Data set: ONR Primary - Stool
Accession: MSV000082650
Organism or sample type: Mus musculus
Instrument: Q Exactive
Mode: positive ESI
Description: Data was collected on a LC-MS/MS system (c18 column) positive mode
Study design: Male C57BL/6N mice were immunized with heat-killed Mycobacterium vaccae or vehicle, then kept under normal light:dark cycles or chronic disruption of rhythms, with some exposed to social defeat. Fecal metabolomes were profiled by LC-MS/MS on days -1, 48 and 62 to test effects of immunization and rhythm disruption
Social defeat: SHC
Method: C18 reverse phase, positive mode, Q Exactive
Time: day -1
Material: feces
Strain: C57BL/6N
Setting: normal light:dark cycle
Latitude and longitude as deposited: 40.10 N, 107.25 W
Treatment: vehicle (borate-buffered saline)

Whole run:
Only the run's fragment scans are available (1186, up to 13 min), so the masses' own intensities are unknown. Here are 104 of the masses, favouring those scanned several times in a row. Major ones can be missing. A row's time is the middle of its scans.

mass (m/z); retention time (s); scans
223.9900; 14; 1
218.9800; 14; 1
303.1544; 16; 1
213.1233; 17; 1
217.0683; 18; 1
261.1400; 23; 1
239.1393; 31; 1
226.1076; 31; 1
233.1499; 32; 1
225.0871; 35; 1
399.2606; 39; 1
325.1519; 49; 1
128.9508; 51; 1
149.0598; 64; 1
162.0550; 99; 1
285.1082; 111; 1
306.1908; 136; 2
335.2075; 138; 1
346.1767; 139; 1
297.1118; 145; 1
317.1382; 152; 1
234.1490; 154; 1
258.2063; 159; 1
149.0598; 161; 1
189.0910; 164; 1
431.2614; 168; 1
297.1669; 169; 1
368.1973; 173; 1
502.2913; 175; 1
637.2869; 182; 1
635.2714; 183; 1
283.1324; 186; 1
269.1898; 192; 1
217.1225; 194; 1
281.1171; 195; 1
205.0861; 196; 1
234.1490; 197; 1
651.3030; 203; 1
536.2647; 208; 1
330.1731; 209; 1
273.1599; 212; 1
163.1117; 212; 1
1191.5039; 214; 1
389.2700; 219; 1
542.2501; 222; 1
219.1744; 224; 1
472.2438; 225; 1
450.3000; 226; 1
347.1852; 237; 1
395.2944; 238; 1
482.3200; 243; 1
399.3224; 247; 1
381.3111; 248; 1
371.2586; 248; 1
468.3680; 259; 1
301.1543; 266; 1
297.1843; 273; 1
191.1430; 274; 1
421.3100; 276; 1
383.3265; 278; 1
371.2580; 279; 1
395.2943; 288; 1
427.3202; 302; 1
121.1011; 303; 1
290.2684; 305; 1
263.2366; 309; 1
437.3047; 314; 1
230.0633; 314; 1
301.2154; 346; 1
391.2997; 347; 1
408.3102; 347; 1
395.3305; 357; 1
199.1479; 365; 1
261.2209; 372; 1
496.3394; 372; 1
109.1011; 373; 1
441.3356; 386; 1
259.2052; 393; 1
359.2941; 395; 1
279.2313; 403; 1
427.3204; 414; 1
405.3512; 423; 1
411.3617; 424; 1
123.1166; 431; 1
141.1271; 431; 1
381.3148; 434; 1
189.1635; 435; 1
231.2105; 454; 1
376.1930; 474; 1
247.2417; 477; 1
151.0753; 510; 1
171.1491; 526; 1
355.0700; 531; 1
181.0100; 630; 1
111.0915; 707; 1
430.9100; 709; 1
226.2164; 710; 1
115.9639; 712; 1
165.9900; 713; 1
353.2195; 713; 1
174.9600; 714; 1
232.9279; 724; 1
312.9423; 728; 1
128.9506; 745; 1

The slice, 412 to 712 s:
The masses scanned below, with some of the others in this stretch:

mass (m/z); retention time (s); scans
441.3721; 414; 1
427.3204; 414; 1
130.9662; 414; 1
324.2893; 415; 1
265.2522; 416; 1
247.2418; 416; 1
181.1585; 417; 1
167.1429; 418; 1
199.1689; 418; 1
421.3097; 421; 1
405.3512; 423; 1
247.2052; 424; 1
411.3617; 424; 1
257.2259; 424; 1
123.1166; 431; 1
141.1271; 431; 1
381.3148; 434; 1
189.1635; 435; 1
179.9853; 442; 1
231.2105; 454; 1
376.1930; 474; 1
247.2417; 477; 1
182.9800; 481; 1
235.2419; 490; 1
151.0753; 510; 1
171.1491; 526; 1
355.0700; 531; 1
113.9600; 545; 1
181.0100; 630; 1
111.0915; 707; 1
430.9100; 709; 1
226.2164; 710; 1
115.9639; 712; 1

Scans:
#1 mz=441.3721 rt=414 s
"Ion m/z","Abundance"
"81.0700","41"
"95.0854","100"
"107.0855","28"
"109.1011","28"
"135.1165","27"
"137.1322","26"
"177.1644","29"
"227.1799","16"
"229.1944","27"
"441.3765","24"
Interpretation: Ion C30H49O2+, likely [M+H]+ of C30H48O2; structure open. Likely class: Prenol lipids.
Ranked candidates:
Soyaspongenol C, CC1(C)C=CC2(C)CCC3(C)C(=CCC4C5(C)CCC(O)C(C)(CO)C5CCC43C)C2C1 as [M+H]+ 0.20
soyasapogenol B, CC1(C)CC(O)C2(C)CCC3(C)C(=CCC4C5(C)CCC(O)C(C)(CO)C5CCC43C)C2C1 as [M+H-H2O]+ 0.08
CC1C(=O)CCC2C1(C)CCC1C2(C)CCC2(C)C3CC(C)(CO)CCC3(CO)CCC12C as [M+H-H2O]+ 0.03
something else 0.69
Annotated peaks:
441.3765 = C30H49O2+ (precursor)
229.1944 = C17H25+
227.1799 = C17H23+
177.1644 = C13H21+
137.1322 = C10H17+
135.1165 = C10H15+
109.1011 = C8H13+
107.0855 = C8H11+
95.0854 = C7H11+
81.0700 = C6H9+

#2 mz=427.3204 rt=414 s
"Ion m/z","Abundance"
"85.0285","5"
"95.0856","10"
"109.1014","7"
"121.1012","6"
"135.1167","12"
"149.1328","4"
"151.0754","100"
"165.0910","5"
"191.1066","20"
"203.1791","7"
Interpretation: Ion formula C28H43O3+; adduct and structure open. Likely class: Prenol lipids.
Annotated peaks:
203.1791 = C15H23+
191.1066 = C12H15O2+
165.0910 = C10H13O2+
151.0754 = C9H11O2+
149.1328 = C11H17+
135.1167 = C10H15+
121.1012 = C9H13+
109.1014 = C8H13+
95.0856 = C7H11+
85.0285 = C4H5O2+

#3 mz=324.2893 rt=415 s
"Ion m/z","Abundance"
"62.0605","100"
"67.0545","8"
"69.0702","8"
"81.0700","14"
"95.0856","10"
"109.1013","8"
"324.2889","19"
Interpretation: Lipid NAE 18:2 (C20H37NO2, [M+H]+); chains and positions are not fixed.
Annotated peaks:
324.2889 = C20H38NO2+ (precursor)
109.1013 = C8H13+
95.0856 = C7H11+
81.0700 = C6H9+
69.0702 = C5H9+
67.0545 = C5H7+
62.0605 = C2H8NO+

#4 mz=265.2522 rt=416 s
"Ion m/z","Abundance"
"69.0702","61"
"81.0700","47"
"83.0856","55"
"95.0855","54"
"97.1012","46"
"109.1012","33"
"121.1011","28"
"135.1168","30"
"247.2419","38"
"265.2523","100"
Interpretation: Lipid FA 18:1 (C18H34O2, [M+H-H2O]+), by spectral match. Class: fatty acid.
Annotated peaks:
265.2523 = C18H33O+ (precursor)
247.2419 = C18H31+ (loss of H2O)
135.1168 = C10H15+ (loss of C8H18O)
121.1011 = C9H13+ (loss of C9H20O)
109.1012 = C8H13+ (loss of C10H20O)
97.1012 = C7H13+ (loss of C11H20O)
95.0855 = C7H11+ (loss of C11H22O)
83.0856 = C6H11+ (loss of C12H22O)
81.0700 = C6H9+ (loss of C12H24O)
69.0702 = C5H9+ (loss of C13H24O)

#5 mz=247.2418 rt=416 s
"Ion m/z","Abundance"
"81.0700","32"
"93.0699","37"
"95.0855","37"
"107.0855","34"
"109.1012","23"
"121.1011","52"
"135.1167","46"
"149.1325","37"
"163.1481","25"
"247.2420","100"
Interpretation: Comes out with scan 4, and together they fit one molecule, C18H34O2, as [M+H-H2O]+ there and [M+H-2H2O]+ here. That would make the ion C18H31+.
Annotated peaks:
247.2420 = C18H31+ (precursor)
163.1481 = C12H19+ (loss of C6H12)
149.1325 = C11H17+ (loss of C7H14)
135.1167 = C10H15+ (loss of C8H16)
121.1011 = C9H13+ (loss of C9H18)
109.1012 = C8H13+ (loss of C10H18)
107.0855 = C8H11+ (loss of C10H20)
95.0855 = C7H11+ (loss of C11H20)
93.0699 = C7H9+ (loss of C11H22)
81.0700 = C6H9+ (loss of C12H22)

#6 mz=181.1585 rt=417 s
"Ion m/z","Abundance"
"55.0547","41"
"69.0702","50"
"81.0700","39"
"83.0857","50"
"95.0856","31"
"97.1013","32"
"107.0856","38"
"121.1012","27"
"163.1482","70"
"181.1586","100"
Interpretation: Ion formula C12H21O+; adduct and structure open.
Annotated peaks:
181.1586 = C12H21O+ (precursor)
163.1482 = C12H19+ (loss of H2O)
121.1012 = C9H13+ (loss of C3H8O)
107.0856 = C8H11+ (loss of C4H10O)
97.1013 = C7H13+ (loss of C5H8O)
95.0856 = C7H11+ (loss of C5H10O)
83.0857 = C6H11+ (loss of C6H10O)
81.0700 = C6H9+ (loss of C6H12O)
69.0702 = C5H9+ (loss of C7H12O)
55.0547 = C4H7+ (loss of C8H14O)

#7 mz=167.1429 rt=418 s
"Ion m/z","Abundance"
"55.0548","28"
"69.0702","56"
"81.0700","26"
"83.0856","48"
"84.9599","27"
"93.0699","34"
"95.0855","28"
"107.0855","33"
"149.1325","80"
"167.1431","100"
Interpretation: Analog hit: 12-Hydroxy lauric acid | O=C(O)CCCCCCCCCCCO | [M+H-2H2O]+ | delta -14.0157 | -CH2. Ion formula C11H19O+. The formula is firmer than the structure.
Annotated peaks:
167.1431 = C11H19O+ (precursor)
149.1325 = C11H17+ (loss of H2O)
107.0855 = C8H11+ (loss of C3H8O)
95.0855 = C7H11+ (loss of C4H8O)
93.0699 = C7H9+ (loss of C4H10O)
83.0856 = C6H11+ (loss of C5H8O)
81.0700 = C6H9+ (loss of C5H10O)
69.0702 = C5H9+ (loss of C6H10O)
55.0548 = C4H7+ (loss of C7H12O)

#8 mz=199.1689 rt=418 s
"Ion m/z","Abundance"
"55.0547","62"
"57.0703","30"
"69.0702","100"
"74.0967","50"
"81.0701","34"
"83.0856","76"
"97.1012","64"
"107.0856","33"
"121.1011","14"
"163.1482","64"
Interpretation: Ion formula C12H23O2+; adduct and structure open.
Annotated peaks:
163.1482 = C12H19+ (loss of 2 H2O)
121.1011 = C9H13+
107.0856 = C8H11+
97.1012 = C7H13+ (loss of C5H10O2)
83.0856 = C6H11+ (loss of C6H12O2)
81.0701 = C6H9+ (loss of C6H14O2)
69.0702 = C5H9+ (loss of C7H14O2)
57.0703 = C4H9+ (loss of C8H14O2)
55.0547 = C4H7+ (loss of C8H16O2)

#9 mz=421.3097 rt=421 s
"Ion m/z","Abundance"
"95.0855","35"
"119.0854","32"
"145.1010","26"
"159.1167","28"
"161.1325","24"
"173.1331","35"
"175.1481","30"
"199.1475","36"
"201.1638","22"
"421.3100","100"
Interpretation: Ion formula C29H41O2+; adduct and structure open.
Annotated peaks:
421.3100 = C29H41O2+ (precursor)
201.1638 = C15H21+
199.1475 = C15H19+
175.1481 = C13H19+
173.1331 = C13H17+
161.1325 = C12H17+
159.1167 = C12H15+
145.1010 = C11H13+
119.0854 = C9H11+
95.0855 = C7H11+

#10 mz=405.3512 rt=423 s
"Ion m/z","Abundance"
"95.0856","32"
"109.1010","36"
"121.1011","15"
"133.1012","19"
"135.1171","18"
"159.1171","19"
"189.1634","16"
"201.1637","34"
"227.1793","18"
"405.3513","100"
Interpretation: Ion formula C30H45+; adduct and structure open.
Annotated peaks:
405.3513 = C30H45+ (precursor)
227.1793 = C17H23+ (loss of C13H22)
201.1637 = C15H21+
189.1634 = C14H21+
159.1171 = C12H15+
135.1171 = C10H15+
133.1012 = C10H13+
121.1011 = C9H13+
109.1010 = C8H13+
95.0856 = C7H11+

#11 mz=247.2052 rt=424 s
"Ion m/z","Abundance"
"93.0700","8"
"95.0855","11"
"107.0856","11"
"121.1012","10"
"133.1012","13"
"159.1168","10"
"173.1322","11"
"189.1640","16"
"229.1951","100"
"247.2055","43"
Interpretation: Ion formula C17H27O+; adduct and structure open.
Ranked candidates for C17H26O [M+H]+:
CC(=O)CC1(C)C2CC3(CC=C2C)C(C)CCC13 0.13
CCC=CCC=CCC=CCC=CCCC(C)=O (in silico) 0.03
something else 0.84
Annotated peaks:
247.2055 = C17H27O+ (precursor)
229.1951 = C17H25+ (loss of H2O)
189.1640 = C14H21+ (loss of C3H6O)
173.1322 = C13H17+ (loss of C4H10O)
159.1168 = C12H15+ (loss of C5H12O)
133.1012 = C10H13+ (loss of C7H14O)
121.1012 = C9H13+ (loss of C8H14O)
107.0856 = C8H11+ (loss of C9H16O)
95.0855 = C7H11+ (loss of C10H16O)
93.0700 = C7H9+ (loss of C10H18O)

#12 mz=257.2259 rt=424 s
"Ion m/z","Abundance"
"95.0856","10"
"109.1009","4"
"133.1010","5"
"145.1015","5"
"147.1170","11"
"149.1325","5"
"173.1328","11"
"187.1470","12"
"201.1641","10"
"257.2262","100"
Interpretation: Ion formula C19H29+; adduct and structure open.
Ranked candidates for C19H30O [M+H-H2O]+:
Androstenol, CC12C=CCC1C1CCC3CC(O)CCC3(C)C1CC2 0.25
something else 0.75
Annotated peaks:
257.2262 = C19H29+ (precursor)
201.1641 = C15H21+ (loss of C4H8)
173.1328 = C13H17+ (loss of C6H12)
149.1325 = C11H17+ (loss of C8H12)
147.1170 = C11H15+ (loss of C8H14)
145.1015 = C11H13+ (loss of C8H16)
133.1010 = C10H13+ (loss of C9H16)
109.1009 = C8H13+ (loss of C11H16)
95.0856 = C7H11+ (loss of C12H18)

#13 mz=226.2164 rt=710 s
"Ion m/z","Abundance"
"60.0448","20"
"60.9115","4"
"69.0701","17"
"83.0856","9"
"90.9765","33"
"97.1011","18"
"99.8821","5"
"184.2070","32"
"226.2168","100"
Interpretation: Ion formula C14H28NO+; adduct and structure open.
Annotated peaks:
226.2168 = C14H28NO+ (precursor)
184.2070 = C12H26N+ (loss of C2H2O)
97.1011 = C7H13+ (loss of C7H15NO)
83.0856 = C6H11+ (loss of C8H17NO)
69.0701 = C5H9+ (loss of C9H19NO)
60.0448 = C2H6NO+ (loss of C12H22)

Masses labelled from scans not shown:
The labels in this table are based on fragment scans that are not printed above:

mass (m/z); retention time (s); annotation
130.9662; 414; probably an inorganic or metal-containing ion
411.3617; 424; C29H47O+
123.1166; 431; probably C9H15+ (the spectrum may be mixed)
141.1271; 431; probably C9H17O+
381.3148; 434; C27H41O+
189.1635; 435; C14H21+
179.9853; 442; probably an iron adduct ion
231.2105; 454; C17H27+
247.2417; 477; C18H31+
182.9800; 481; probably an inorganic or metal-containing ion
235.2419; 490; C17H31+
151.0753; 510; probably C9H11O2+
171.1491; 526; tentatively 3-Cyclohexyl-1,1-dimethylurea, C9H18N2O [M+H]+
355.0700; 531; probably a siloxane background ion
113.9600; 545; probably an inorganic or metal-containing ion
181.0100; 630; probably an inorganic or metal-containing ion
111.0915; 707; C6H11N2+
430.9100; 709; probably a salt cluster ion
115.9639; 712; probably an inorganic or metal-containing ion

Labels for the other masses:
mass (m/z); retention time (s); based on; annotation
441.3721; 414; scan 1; probably C30H48O2 [M+H]+
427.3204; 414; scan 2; C28H43O3+
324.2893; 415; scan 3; NAE 18:2, C20H37NO2 [M+H]+
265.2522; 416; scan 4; putatively FA 18:1, C18H34O2 [M+H-H2O]+
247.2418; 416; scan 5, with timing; probably [M+H-2H2O]+ of the molecule that gives 265.2522 (putatively FA 18:1)
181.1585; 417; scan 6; C12H21O+
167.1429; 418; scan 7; C11H19O+
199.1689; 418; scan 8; C12H23O2+
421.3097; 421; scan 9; C29H41O2+
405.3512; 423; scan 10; C30H45+
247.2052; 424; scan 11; C17H27O+
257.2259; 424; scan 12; C19H29+
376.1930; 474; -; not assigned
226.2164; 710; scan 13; C14H28NO+

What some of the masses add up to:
- At 416 s, 2 masses probably come from one molecule, putatively FA 18:1 (C18H34O2): 265.2522 [M+H-H2O]+ and 247.2418 [M+H-2H2O]+.